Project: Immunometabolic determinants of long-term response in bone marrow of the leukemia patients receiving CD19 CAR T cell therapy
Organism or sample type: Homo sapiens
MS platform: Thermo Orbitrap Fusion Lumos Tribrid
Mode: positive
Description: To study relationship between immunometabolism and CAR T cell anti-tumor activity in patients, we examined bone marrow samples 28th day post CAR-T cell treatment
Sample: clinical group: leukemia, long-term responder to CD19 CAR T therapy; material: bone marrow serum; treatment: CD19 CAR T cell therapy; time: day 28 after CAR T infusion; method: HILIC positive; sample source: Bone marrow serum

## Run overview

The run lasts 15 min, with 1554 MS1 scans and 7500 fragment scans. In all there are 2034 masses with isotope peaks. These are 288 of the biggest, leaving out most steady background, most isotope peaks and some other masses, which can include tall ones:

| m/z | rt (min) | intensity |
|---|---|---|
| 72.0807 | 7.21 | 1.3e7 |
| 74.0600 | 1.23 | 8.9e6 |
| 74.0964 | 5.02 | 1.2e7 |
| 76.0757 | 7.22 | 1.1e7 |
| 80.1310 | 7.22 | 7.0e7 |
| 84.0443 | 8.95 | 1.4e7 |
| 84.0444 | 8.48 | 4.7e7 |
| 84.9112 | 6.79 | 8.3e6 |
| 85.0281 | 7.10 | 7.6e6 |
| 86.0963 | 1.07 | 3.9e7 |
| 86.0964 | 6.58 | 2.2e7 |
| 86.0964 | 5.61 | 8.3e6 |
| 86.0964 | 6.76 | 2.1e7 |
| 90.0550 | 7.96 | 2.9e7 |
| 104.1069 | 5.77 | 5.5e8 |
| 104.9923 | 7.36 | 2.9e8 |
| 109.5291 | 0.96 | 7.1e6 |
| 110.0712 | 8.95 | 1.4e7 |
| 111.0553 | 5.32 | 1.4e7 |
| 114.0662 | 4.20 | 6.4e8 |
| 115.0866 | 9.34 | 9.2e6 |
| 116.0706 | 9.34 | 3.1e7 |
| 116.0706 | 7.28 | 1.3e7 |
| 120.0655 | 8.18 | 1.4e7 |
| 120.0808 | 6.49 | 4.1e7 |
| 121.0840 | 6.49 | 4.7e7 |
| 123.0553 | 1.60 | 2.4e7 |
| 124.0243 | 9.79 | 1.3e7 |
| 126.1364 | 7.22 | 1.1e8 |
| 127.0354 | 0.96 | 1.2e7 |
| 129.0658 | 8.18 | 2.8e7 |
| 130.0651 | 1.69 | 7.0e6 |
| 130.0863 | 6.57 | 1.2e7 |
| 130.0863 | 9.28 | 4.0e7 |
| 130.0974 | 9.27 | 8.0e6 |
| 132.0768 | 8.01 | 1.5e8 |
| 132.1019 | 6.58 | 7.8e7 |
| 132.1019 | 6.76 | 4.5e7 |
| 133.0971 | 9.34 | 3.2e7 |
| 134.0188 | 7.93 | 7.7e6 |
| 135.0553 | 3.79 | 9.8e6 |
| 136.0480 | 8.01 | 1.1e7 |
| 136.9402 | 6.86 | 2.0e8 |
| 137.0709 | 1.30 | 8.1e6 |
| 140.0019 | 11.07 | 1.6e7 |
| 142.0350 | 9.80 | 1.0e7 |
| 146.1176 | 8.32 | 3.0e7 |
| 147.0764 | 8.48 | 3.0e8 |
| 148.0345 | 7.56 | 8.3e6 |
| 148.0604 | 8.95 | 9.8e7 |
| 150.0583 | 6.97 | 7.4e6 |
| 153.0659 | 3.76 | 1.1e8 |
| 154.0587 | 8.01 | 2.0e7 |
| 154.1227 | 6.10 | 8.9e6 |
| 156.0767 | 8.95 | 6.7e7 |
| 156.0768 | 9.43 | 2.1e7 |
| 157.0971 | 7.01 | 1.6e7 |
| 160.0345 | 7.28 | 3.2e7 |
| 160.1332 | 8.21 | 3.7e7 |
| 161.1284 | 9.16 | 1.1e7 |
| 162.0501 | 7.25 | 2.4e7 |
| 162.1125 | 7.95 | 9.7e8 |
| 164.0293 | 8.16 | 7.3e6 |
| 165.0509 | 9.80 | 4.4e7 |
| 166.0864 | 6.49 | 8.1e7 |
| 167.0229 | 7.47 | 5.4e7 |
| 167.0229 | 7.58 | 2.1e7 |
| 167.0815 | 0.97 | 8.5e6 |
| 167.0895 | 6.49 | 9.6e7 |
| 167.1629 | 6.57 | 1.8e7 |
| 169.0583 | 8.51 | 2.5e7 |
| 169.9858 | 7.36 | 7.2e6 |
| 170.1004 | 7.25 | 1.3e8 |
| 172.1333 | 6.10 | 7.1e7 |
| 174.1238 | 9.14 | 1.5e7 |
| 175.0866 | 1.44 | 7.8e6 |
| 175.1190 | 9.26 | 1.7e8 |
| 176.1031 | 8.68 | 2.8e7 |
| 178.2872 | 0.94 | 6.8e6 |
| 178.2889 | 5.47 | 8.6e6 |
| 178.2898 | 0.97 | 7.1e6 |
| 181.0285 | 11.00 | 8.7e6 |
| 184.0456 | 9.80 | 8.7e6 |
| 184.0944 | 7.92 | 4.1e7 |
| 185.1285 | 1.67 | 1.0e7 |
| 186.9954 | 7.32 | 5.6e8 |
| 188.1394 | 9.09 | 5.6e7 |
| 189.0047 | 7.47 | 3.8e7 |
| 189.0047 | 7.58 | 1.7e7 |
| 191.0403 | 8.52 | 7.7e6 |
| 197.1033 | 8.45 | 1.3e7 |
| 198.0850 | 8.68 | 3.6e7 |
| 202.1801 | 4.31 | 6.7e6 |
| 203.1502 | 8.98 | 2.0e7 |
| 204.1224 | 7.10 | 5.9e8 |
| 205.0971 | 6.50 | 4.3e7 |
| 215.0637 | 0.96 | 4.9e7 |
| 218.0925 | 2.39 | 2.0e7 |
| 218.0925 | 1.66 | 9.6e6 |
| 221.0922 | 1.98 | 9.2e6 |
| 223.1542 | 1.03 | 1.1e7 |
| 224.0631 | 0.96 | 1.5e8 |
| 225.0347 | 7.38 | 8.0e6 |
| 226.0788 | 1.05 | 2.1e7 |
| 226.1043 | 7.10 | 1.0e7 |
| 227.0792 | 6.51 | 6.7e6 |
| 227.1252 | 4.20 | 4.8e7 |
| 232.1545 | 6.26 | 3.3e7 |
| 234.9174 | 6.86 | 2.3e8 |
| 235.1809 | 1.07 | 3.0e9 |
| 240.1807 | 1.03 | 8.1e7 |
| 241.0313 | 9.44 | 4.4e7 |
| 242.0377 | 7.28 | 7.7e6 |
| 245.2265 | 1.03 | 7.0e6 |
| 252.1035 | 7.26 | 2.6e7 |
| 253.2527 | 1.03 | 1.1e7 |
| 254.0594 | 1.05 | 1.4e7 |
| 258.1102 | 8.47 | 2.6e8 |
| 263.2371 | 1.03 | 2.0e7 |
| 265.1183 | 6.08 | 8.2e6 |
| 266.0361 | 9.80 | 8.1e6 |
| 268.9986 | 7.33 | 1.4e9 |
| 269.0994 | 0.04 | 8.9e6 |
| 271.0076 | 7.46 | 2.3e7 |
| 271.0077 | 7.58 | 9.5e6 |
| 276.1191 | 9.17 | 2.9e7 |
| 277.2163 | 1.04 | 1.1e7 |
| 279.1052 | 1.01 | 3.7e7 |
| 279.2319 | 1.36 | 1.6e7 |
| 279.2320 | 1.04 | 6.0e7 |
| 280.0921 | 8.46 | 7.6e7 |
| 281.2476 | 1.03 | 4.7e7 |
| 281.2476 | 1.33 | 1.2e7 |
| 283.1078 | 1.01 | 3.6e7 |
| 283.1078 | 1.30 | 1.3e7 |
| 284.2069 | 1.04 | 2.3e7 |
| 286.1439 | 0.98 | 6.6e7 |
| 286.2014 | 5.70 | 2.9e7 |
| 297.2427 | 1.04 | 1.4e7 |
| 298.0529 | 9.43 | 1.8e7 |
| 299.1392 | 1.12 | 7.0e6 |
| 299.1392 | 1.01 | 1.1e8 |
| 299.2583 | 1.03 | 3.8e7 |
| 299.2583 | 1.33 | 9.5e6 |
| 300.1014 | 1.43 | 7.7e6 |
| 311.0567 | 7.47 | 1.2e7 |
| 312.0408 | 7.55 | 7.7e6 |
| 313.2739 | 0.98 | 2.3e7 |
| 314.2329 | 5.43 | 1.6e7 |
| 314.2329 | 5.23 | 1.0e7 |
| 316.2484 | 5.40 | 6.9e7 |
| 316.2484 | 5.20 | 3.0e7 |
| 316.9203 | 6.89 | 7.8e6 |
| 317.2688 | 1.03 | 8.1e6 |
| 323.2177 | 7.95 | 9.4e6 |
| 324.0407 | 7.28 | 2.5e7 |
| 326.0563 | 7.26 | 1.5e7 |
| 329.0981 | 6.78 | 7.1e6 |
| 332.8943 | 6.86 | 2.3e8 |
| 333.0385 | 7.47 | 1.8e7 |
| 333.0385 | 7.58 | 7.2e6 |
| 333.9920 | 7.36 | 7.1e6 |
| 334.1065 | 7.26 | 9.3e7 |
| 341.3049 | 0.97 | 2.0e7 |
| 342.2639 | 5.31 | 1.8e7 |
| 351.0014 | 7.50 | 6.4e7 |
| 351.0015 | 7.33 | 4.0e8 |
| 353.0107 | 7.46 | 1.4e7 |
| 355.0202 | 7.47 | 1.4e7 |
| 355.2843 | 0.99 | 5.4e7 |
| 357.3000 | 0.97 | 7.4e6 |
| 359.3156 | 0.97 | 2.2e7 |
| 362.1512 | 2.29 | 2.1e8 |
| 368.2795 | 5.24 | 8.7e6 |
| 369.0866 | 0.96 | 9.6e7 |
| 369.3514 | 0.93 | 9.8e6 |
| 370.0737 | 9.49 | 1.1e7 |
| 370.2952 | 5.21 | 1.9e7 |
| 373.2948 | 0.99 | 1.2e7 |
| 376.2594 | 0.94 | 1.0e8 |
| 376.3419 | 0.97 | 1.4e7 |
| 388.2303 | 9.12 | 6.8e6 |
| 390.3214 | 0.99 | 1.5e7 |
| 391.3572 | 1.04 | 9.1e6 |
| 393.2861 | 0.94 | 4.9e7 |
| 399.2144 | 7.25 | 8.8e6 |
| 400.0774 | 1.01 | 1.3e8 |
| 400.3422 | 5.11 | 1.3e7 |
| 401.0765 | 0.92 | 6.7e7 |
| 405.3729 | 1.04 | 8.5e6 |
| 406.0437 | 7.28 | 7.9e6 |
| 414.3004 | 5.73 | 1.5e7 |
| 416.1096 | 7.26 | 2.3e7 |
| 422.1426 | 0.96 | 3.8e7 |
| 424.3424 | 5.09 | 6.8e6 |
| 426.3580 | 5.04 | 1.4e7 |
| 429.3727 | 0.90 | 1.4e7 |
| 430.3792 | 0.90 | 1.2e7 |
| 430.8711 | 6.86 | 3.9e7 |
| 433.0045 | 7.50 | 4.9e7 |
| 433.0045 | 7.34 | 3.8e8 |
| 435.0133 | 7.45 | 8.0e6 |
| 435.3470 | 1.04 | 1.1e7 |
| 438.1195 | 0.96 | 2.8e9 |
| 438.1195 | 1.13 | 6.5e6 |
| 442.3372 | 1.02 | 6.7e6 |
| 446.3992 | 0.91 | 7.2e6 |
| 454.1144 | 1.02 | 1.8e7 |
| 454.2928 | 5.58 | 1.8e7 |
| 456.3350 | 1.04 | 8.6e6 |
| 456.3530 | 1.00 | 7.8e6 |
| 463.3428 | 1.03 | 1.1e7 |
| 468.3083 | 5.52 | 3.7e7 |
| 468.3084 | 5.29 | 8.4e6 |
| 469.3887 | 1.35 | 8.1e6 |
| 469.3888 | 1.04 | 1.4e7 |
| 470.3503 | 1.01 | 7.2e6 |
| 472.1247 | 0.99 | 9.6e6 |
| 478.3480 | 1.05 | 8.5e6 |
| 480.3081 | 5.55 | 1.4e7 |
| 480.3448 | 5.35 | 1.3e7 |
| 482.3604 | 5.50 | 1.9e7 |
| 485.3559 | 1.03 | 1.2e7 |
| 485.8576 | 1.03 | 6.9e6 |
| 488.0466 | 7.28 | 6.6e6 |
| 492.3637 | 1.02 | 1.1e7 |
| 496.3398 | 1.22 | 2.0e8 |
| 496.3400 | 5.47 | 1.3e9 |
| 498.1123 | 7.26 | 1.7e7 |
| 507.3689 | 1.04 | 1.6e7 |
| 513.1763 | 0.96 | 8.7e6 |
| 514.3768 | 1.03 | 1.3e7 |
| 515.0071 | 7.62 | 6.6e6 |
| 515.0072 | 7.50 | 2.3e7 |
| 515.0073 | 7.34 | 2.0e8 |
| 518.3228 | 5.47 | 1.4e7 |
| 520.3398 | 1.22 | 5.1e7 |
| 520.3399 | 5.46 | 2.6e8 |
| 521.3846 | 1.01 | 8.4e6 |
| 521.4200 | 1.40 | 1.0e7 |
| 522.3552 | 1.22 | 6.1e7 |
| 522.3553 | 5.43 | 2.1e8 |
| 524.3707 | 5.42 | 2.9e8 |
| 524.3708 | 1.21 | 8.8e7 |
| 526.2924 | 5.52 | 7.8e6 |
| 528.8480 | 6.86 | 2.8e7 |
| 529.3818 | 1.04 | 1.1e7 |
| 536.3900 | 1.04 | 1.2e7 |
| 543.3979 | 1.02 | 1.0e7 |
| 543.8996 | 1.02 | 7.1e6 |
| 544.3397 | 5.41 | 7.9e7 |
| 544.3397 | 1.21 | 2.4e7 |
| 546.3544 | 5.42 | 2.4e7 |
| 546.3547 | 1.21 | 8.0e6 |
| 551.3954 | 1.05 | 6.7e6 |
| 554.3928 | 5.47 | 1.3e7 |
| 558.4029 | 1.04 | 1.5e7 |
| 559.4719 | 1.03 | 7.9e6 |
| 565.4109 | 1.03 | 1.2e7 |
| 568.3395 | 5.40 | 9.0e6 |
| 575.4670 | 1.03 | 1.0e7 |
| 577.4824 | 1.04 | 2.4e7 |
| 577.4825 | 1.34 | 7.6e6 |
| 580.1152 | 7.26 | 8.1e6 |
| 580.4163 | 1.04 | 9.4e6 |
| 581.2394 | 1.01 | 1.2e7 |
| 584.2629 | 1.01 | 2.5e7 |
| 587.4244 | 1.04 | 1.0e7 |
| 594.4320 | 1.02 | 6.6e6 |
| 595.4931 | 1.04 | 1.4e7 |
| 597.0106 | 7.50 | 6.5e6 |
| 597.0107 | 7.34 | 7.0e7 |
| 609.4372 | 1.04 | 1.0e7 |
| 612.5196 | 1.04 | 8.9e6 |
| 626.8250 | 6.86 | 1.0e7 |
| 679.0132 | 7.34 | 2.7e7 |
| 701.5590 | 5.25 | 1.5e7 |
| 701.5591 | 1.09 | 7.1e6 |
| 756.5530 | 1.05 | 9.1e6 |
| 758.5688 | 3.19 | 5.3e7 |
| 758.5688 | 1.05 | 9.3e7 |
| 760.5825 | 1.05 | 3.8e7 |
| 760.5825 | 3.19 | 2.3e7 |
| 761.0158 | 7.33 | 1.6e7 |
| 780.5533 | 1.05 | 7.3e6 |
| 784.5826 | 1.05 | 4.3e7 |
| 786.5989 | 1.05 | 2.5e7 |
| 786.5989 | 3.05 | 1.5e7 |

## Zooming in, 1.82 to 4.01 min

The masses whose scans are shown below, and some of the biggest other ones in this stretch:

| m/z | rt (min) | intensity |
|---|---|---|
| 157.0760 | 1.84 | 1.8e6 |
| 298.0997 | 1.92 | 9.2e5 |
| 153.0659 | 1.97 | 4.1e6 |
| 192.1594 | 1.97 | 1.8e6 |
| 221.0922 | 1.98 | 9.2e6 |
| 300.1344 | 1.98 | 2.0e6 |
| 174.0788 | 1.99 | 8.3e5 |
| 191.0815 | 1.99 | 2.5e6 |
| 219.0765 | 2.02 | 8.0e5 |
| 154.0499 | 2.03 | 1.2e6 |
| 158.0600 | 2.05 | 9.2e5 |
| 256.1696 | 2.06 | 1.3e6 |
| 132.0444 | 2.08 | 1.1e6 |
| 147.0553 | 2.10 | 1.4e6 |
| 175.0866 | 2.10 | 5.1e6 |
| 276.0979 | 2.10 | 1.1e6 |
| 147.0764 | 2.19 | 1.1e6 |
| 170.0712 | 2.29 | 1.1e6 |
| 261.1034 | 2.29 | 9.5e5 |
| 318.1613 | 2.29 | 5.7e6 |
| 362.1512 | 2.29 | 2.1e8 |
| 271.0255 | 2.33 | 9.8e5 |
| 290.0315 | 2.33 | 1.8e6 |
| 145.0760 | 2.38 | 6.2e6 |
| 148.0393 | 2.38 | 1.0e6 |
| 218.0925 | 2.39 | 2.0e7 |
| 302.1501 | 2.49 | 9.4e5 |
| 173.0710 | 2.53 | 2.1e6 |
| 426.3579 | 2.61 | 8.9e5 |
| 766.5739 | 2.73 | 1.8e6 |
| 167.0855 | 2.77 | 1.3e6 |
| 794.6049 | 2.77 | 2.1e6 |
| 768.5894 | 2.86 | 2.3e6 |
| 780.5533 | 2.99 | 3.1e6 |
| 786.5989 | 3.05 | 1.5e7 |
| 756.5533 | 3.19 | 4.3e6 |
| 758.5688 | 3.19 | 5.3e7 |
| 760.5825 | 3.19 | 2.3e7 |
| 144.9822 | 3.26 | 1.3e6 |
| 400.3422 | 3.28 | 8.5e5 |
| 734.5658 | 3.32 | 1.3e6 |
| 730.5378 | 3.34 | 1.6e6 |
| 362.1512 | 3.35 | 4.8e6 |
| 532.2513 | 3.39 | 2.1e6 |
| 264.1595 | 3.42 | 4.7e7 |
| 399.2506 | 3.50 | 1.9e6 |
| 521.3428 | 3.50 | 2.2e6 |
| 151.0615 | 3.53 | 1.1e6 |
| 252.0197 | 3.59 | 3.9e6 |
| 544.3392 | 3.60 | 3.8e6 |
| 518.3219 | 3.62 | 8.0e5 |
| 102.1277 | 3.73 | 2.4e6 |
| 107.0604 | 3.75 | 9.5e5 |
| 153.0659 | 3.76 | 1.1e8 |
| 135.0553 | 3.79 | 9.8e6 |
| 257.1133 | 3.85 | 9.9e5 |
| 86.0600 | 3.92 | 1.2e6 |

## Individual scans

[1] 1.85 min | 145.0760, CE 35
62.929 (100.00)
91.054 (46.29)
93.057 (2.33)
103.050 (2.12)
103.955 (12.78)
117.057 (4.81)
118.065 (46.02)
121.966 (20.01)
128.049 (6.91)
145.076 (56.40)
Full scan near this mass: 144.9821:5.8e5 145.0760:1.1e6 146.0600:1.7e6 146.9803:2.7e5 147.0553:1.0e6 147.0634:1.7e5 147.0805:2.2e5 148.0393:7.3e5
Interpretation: Ion C9H9N2+, likely [M+H]+ of C9H8N2; structure open.

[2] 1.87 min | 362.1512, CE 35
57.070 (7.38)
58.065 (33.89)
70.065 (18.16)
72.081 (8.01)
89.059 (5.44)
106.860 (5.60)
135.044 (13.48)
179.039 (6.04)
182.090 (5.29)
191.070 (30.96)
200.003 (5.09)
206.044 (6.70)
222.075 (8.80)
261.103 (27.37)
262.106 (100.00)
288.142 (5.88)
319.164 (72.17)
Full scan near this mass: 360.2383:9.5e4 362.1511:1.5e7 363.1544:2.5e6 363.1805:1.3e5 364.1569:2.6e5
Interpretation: [M+H]+ of C18H20FN3O4; best candidate, uncertain: Levofloxacin, CC1COc2c(N3CCN(C)CC3)c(F)cc3c(=O)c(C(=O)O)cn1c23. (p = 0.55).
Candidates for C18H20FN3O4 [M+H]+, with the chance of each: Levofloxacin, CC1COc2c(N3CCN(C)CC3)c(F)cc3c(=O)c(C(=O)O)cn1c23 (0.55) | CC1COc2c(N3CCN(C)CC3)c(F)cn3c(=O)c(C(=O)O)cc1c23 (0.03) | not listed (0.42)
Peaks: m/z 57.070 C4H9+ | m/z 58.065 C3H8N+ | m/z 70.065 C4H8N+ | m/z 72.081 C4H10N+ | m/z 135.044 C8H7O2+ | m/z 206.044 C10H8NO4+ | m/z 222.075 C11H12NO4+ | m/z 261.103 C14H14FN2O2+ | m/z 262.106 C14H16NO4+

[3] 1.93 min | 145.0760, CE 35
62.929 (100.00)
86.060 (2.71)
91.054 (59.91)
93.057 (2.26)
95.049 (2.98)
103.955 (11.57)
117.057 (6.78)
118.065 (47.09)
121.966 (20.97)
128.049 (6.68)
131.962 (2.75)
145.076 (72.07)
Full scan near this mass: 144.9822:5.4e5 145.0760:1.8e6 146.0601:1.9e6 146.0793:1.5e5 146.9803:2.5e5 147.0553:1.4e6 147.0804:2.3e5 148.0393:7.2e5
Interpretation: Ion C9H9N2+, likely [M+H]+ of C9H8N2; structure open.

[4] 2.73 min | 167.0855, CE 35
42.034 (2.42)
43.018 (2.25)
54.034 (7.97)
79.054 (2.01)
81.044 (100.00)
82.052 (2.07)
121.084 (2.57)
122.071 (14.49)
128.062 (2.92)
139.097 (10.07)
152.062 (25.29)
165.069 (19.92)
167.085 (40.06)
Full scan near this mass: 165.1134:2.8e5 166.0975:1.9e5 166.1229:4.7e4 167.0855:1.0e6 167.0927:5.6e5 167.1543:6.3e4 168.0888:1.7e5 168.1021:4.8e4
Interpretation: Low-mass fragments fit 165.069 C13H9+.

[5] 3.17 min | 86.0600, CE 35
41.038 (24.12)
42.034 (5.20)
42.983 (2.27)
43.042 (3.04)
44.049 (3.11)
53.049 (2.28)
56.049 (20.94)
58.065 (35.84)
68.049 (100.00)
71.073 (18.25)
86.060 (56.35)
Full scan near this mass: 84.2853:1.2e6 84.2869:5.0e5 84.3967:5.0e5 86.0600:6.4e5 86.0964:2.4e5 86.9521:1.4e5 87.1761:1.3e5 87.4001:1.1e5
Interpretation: Ion C4H8NO+, likely [M+H]+ of C4H7NO; structure open. (p = 0.90).
Peaks: m/z 41.038 C3H5+ | m/z 42.034 C2H4N+ | m/z 56.049 C3H6N+ | m/z 58.065 C3H8N+ | m/z 68.049 C4H6N+ | m/z 86.060 precursor

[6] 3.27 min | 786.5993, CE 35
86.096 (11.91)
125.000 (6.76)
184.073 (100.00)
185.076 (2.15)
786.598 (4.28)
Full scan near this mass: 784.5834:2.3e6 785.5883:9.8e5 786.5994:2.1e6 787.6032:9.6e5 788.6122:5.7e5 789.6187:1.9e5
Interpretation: The ion is C44H85NO8P+. (p = 1.00).
Peaks: m/z 86.096 C5H12N+ | m/z 125.000 C2H6O4P+ | m/z 184.073 C5H15NO4P+ | m/z 786.598 precursor

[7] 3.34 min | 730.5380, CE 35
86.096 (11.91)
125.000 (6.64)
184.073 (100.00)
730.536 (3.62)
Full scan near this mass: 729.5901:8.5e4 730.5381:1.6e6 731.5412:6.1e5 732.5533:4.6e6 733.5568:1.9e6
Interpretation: The ion is C40H77NO8P+. (p = 1.00). Likely class: Glycerophospholipids.
Peaks: m/z 86.096 C5H12N+ | m/z 125.000 C2H6O4P+ | m/z 184.073 C5H15NO4P+ | m/z 730.536 precursor

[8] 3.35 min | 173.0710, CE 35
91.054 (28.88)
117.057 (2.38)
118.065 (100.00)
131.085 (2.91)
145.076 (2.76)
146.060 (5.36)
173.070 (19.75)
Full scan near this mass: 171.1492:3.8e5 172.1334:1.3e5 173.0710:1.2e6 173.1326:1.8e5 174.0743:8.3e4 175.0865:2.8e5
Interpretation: Ion C10H9N2O+, likely [M+H]+ of C10H8N2O; structure open. (p = 0.92).
Peaks: m/z 91.054 C7H7+ | m/z 118.065 C8H8N+ | m/z 146.060 C9H8NO+ | m/z 173.070 precursor

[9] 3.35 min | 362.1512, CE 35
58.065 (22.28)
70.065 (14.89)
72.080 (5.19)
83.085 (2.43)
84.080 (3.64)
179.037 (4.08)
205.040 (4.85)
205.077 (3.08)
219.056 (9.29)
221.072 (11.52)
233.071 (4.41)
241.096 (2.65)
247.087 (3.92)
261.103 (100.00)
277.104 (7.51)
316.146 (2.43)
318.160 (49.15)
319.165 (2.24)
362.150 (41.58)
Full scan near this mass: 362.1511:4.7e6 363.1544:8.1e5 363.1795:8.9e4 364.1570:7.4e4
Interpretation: [M+H]+ of Levofloxacin (C18H20FN3O4); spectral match. CC1COc2c(N3CCN(C)CC3)c(F)cc3c(=O)c(C(=O)O)cn1c23.
Peaks: m/z 58.065 C3H8N+ | m/z 70.065 C4H8N+ | m/z 72.080 C4H10N+ | m/z 84.080 C5H10N+ | m/z 205.040 C10H6FN2O2+ | m/z 205.077 C11H10FN2O+ | m/z 219.056 C11H8FN2O2+ | m/z 221.072 C11H10FN2O2+ | m/z 233.071 C12H10FN2O2+ | m/z 241.096 C14H13N2O2+ | m/z 247.087 C13H12FN2O2+ | m/z 261.103 C14H14FN2O2+ | m/z 318.160 C17H21FN3O2+ | m/z 362.150 precursor

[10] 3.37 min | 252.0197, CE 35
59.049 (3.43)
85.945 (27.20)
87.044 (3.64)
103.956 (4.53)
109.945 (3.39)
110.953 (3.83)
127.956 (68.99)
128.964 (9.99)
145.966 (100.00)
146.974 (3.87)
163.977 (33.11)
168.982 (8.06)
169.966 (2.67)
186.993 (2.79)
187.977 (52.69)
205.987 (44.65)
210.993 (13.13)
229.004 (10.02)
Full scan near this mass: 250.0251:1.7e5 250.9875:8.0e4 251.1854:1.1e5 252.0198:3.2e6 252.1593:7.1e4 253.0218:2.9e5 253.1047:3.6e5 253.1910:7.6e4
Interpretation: Reads as inorganic or metal-containing ion. (p = 0.80)

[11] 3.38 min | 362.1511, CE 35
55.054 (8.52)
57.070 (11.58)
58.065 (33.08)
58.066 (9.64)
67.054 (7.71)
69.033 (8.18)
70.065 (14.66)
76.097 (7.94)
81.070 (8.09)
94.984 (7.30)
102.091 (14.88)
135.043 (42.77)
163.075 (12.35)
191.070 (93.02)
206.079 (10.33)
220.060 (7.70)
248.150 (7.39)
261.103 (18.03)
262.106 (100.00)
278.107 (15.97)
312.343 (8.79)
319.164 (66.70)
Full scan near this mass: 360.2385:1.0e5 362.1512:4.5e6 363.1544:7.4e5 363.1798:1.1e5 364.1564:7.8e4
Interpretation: [M+H]+ of C18H20FN3O4; best candidate, uncertain: Levofloxacin, CC1COc2c(N3CCN(C)CC3)c(F)cc3c(=O)c(C(=O)O)cn1c23. (p = 0.65).
Candidates for C18H20FN3O4 [M+H]+, with the chance of each: Levofloxacin, CC1COc2c(N3CCN(C)CC3)c(F)cc3c(=O)c(C(=O)O)cn1c23 (0.65) | not listed (0.35)
Peaks: m/z 55.054 C4H7+ | m/z 57.070 C4H9+ | m/z 58.065 C3H8N+ | m/z 67.054 C5H7+ | m/z 69.033 C4H5O+ | m/z 70.065 C4H8N+ | m/z 81.070 C6H9+ | m/z 102.091 C5H12NO+ | m/z 135.043 C8H7O2+ | m/z 206.079 C11H12NO3+ | m/z 220.060 C11H10NO4+ | m/z 261.103 C14H14FN2O2+ | m/z 262.106 C14H16NO4+ | m/z 278.107 C17H13FN3+

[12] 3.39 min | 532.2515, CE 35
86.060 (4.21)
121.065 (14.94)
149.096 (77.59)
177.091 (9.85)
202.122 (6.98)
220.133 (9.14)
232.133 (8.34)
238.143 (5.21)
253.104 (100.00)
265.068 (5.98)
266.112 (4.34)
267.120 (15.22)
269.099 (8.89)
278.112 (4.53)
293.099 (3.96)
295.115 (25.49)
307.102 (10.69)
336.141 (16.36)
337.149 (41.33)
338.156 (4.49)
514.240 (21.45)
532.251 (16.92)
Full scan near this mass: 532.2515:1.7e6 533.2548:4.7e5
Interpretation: Neutral losses: H2O to 514.240. Candidate ion formulas, none certain: C26H39NNaO9+ 0.85. If right, neutral C26H39NO9, [M+Na]+. If C26H39NNaO9+: peaks explained: 514.240 C26H37NNaO8+, 338.156 C15H25NNaO6+, 337.149 C14H25O9+, 336.141 C15H23NNaO6+, 295.115 C13H20NaO6+, 269.099 C11H18NaO6+, 267.120 C12H20NaO5+, 265.068 C11H14NaO6+, 253.104 C11H18NaO5+, 238.143 C13H20NO3+, 232.133 C14H18NO2+, 220.133 C13H18NO2+, 202.122 C13H16NO+, 177.091 C11H13O2+, 149.096 C10H13O+, 121.065 C8H9O+, 86.060 C4H8NO+.

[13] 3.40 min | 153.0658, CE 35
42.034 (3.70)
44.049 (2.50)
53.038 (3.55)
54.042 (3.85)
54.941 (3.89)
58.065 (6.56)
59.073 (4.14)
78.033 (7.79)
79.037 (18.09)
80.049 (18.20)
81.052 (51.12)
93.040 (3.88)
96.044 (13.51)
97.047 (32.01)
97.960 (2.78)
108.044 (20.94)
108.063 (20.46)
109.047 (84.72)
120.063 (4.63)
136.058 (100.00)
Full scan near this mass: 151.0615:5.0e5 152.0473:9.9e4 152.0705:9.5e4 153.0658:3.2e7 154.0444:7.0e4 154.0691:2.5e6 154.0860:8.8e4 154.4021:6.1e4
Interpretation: The ion is C7H9N2O2+. Much of the strong signal is not assigned to this ion.

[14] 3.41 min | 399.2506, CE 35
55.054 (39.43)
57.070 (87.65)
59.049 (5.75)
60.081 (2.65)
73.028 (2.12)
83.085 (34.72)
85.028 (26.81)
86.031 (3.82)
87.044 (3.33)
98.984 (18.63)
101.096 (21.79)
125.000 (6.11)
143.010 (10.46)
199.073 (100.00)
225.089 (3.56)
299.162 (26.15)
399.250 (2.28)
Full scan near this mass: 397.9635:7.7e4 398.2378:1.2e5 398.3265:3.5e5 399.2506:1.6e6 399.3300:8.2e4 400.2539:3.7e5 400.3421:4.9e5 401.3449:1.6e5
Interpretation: [M+H]+ of C18H39O7P; best candidate, uncertain: Tri(butoxyethyl)phosphate, CCCCOCCOP(=O)(OCCOCCCC)OCCOCCCC. (p = 0.54).
Candidates for C18H39O7P [M+H]+, with the chance of each: Tri(butoxyethyl)phosphate, CCCCOCCOP(=O)(OCCOCCCC)OCCOCCCC (0.54) | not listed (0.46)
Peaks: m/z 55.054 C4H7+ | m/z 57.070 C4H9+ | m/z 59.049 C3H7O+ | m/z 83.085 C6H11+ | m/z 85.028 C4H5O2+ | m/z 98.984 H4O4P+ | m/z 101.096 C6H13O+ | m/z 125.000 C2H6O4P+ | m/z 143.010 C2H8O5P+ | m/z 199.073 C6H16O5P+ | m/z 399.250 precursor

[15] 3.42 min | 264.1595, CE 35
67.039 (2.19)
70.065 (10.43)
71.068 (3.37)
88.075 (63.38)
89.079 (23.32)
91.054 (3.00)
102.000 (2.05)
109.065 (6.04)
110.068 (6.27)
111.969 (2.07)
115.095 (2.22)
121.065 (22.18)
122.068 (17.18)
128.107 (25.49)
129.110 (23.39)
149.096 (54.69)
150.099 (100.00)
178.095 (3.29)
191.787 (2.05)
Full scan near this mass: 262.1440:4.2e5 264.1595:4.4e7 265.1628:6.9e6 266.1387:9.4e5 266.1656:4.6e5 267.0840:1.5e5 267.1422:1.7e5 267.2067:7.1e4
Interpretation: Ion C15H22NO3+, likely [M+H]+ of C15H21NO3; structure open. (p = 0.96).
Candidates for C15H21NO3 [M+H]+, with the chance of each: 1-(4-methoxyphenyl)-2-methyl-2-morpholin-4-ylpropan-1-one, COc1ccc(C(=O)C(C)(C)N2CCOCC2)cc1 (0.27) | 1-(3-methoxyphenyl)-2-methyl-2-morpholin-4-ylpropan-1-one, COc1cccc(C(=O)C(C)(C)N2CCOCC2)c1 (0.05) | 2-(4-methoxyphenyl)-2-methyl-1-morpholin-4-ylpropan-1-one, COc1ccc(C(C)(C)C(=O)N2CCOCC2)cc1 (0.04) | not listed (0.64)
Peaks: m/z 70.065 C4H8N+ | m/z 88.075 C4H10NO+ | m/z 109.065 C7H9O+ | m/z 121.065 C8H9O+ | m/z 128.107 C7H14NO+ | m/z 149.096 C10H13O+

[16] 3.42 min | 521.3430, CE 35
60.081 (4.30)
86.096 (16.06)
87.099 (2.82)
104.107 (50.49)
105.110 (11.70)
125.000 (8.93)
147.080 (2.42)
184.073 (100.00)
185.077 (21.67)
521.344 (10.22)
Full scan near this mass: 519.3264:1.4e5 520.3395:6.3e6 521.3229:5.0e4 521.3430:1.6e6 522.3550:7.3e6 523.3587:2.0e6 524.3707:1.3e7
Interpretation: Likely the lipid LPC 18:2 (C26H50NO7P, [M+H]+). What was isolated is the M+1 isotope of that ion. (p = 0.82)

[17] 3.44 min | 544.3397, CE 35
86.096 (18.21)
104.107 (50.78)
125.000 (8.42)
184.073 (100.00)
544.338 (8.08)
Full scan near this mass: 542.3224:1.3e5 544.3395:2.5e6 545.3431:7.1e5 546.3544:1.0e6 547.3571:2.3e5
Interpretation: A weak lead: LPC 20:4, C28H50NO7P, [M+H]+. (p = 0.54).
Peaks: m/z 86.096 C5H12N+ | m/z 104.107 C5H14NO+ | m/z 125.000 C2H6O4P+ | m/z 184.073 C5H15NO4P+ | m/z 544.338 precursor

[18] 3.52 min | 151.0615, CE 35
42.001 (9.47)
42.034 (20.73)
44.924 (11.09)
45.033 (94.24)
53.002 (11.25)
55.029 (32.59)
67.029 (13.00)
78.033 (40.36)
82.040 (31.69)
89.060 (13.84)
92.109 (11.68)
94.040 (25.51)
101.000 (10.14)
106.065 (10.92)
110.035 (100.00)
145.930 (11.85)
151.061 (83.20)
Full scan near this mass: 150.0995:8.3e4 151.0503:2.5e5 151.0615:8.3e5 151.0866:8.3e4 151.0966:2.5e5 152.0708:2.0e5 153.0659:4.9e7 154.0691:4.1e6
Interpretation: The ion is C6H7N4O+. (p = 1.00).
Peaks: m/z 42.034 C2H4N+ | m/z 45.033 C2H5O+ | m/z 53.002 C3HO+ | m/z 55.029 C2H3N2+ | m/z 67.029 C3H3N2+ | m/z 78.033 C5H4N+ | m/z 82.040 C3H4N3+ | m/z 94.040 C4H4N3+ | m/z 110.035 C4H4N3O+ | m/z 151.061 precursor

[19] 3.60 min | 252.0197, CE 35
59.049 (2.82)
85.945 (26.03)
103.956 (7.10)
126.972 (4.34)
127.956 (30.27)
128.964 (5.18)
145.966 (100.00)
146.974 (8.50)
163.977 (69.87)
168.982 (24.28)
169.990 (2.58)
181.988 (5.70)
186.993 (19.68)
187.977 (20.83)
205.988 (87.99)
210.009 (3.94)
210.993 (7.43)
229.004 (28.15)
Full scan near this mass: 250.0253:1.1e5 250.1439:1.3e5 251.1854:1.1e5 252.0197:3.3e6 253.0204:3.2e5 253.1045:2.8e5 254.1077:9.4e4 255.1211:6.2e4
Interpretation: Reads as inorganic or metal-containing ion. (p = 0.80)

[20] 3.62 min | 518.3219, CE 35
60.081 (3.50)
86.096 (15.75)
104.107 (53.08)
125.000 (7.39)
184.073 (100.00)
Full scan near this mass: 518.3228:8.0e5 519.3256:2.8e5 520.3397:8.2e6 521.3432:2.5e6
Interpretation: The ion is C24H50NNaO7P+. (p = 0.98). Likely class: Glycerophospholipids. Another ion of the same compound would help confirm this.
Peaks: m/z 86.096 C5H12N+ | m/z 104.107 C5H14NO+

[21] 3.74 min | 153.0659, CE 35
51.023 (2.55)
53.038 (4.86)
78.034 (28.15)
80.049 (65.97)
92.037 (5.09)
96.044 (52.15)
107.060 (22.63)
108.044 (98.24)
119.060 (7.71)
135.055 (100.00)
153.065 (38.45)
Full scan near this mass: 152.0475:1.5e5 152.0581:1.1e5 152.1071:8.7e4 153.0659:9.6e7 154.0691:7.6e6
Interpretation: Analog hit: Norepinephrine | NCC(O)c1ccc(O)c(O)c1 | [M+H-H2O]+ | delta +0.9952 | +N -CH. 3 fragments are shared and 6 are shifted. Ion formula C7H9N2O2+. The link is tentative.
Peaks: m/z 51.023 C4H3+ | m/z 53.038 C4H5+ | m/z 78.034 C5H4N+ | m/z 80.049 C5H6N+ | m/z 96.044 C5H6NO+ | m/z 107.060 C6H7N2+ | m/z 108.044 C6H6NO+ | m/z 135.055 C7H7N2O+ | m/z 153.065 precursor

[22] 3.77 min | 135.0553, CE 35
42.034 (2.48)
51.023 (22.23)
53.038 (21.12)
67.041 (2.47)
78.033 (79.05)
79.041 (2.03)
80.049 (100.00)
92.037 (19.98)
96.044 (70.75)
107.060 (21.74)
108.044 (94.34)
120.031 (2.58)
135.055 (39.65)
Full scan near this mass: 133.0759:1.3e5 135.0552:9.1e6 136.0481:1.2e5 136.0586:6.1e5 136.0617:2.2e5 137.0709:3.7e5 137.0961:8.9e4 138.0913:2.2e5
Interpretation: Comes out with scan 21, which has this ion among its fragments, so it may be a piece formed before the scan. From this scan alone: The ion is C7H7N2O+. (p = 1.00).
Peaks: m/z 51.023 C4H3+ | m/z 53.038 C4H5+ | m/z 78.033 C5H4N+ | m/z 80.049 C5H6N+ | m/z 92.037 C5H4N2+• | m/z 96.044 C5H6NO+ | m/z 107.060 C6H7N2+ | m/z 108.044 C6H6NO+ | m/z 135.055 precursor

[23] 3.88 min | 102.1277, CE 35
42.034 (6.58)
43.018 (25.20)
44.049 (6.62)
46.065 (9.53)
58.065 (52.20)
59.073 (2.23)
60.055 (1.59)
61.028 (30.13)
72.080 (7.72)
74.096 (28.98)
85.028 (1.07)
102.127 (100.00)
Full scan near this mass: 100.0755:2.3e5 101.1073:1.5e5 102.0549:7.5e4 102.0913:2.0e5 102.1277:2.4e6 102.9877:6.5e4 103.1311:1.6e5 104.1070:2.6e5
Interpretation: Ion C6H16N+, likely [M+H]+ of C6H15N; structure open. (p = 0.91).
Candidates for C6H15N [M+H]+, with the chance of each: Triethylamine, CCN(CC)CC (0.62) | not listed (0.38)
Peaks: m/z 44.049 C2H6N+ | m/z 46.065 C2H8N+ | m/z 58.065 C3H8N+ | m/z 72.080 C4H10N+ | m/z 74.096 C4H12N+ | m/z 102.127 precursor

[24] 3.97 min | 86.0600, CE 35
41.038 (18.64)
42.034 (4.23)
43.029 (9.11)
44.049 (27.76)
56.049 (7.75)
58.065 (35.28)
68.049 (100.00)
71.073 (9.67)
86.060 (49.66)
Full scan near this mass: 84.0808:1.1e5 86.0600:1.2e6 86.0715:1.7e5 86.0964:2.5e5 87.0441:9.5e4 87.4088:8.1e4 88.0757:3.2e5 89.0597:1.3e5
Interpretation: Ion C4H8NO+, likely [M+H]+ of C4H7NO; structure open. (p = 0.89).
Peaks: m/z 41.038 C3H5+ | m/z 42.034 C2H4N+ | m/z 44.049 C2H6N+ | m/z 56.049 C3H6N+ | m/z 58.065 C3H8N+ | m/z 68.049 C4H6N+ | m/z 86.060 precursor

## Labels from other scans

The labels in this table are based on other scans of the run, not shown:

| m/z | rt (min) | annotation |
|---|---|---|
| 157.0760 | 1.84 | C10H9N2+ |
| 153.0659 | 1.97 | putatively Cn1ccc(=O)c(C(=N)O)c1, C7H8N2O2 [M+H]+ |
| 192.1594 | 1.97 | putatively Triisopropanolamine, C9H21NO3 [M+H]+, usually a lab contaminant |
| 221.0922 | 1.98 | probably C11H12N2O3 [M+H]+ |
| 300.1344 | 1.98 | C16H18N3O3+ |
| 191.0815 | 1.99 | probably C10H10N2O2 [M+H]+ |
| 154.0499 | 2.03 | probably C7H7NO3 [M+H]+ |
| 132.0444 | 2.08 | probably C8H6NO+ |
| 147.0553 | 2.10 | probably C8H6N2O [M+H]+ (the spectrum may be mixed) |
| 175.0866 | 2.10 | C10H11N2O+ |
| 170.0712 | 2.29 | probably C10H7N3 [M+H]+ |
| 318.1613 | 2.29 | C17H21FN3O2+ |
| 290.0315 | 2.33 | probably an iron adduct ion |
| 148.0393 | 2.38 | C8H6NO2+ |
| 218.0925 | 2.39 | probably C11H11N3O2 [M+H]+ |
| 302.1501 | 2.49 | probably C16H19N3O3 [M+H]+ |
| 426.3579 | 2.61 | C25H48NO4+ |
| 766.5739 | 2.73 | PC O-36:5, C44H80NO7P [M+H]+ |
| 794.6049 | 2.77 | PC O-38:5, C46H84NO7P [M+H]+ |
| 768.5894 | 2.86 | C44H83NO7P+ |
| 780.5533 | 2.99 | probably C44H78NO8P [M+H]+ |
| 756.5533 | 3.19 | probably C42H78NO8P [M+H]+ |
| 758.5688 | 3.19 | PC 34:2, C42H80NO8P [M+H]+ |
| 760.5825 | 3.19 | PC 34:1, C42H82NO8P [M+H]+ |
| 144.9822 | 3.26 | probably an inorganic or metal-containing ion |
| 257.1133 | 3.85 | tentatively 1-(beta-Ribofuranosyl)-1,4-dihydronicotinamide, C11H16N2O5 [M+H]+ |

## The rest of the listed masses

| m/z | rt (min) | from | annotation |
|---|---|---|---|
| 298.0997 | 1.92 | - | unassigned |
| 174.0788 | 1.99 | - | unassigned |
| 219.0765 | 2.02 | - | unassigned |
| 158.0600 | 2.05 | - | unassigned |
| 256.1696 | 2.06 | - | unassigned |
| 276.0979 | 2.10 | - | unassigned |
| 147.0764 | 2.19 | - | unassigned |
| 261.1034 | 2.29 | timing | probably an in-source fragment of the molecule that gives 362.1512 (tentatively Levofloxacin) |
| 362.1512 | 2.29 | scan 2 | tentatively Levofloxacin, C18H20FN3O4 [M+H]+ |
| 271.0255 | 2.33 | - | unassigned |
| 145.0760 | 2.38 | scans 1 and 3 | probably C9H8N2 [M+H]+ |
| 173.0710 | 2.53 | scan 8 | probably C10H8N2O [M+H]+ |
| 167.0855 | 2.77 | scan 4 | unassigned |
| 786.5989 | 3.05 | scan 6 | C44H85NO8P+ |
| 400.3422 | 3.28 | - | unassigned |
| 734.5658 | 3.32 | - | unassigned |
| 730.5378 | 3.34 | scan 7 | C40H77NO8P+ |
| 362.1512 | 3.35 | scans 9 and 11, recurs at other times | putatively Levofloxacin, C18H20FN3O4 [M+H]+ (perhaps background, or a peak's tail) |
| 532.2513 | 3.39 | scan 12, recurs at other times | unassigned (perhaps background, or a peak's tail) |
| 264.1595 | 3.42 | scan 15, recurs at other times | probably C15H21NO3 [M+H]+ (perhaps background, or a peak's tail) |
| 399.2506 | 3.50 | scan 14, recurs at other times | tentatively Tri(butoxyethyl)phosphate, C18H39O7P [M+H]+, usually a lab contaminant (perhaps background, or a peak's tail) |
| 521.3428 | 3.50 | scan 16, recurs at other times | perhaps an isotope peak of C26H51NO7P+ (perhaps background, or a peak's tail) |
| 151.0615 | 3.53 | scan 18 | C6H7N4O+ |
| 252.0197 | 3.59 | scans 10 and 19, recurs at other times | probably an inorganic or metal-containing ion (perhaps background, or a peak's tail) |
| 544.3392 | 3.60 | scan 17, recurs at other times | tentatively LPC 20:4, C28H50NO7P [M+H]+ (perhaps background, or a peak's tail) |
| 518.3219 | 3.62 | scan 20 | probably C24H50NNaO7P+ |
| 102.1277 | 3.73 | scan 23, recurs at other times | probably C6H15N [M+H]+ (perhaps background, or a peak's tail) |
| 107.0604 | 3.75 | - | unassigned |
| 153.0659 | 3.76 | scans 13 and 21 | probably C7H9N2O2+ (the spectrum may be mixed) |
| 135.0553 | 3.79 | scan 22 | C7H7N2O+ |
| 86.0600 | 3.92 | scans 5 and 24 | probably C4H7NO [M+H]+ |

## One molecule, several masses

- At 2.29 min, 2 masses probably come from one molecule, tentatively Levofloxacin (C18H20FN3O4): 362.1512 [M+H]+ and 261.1034 fragment.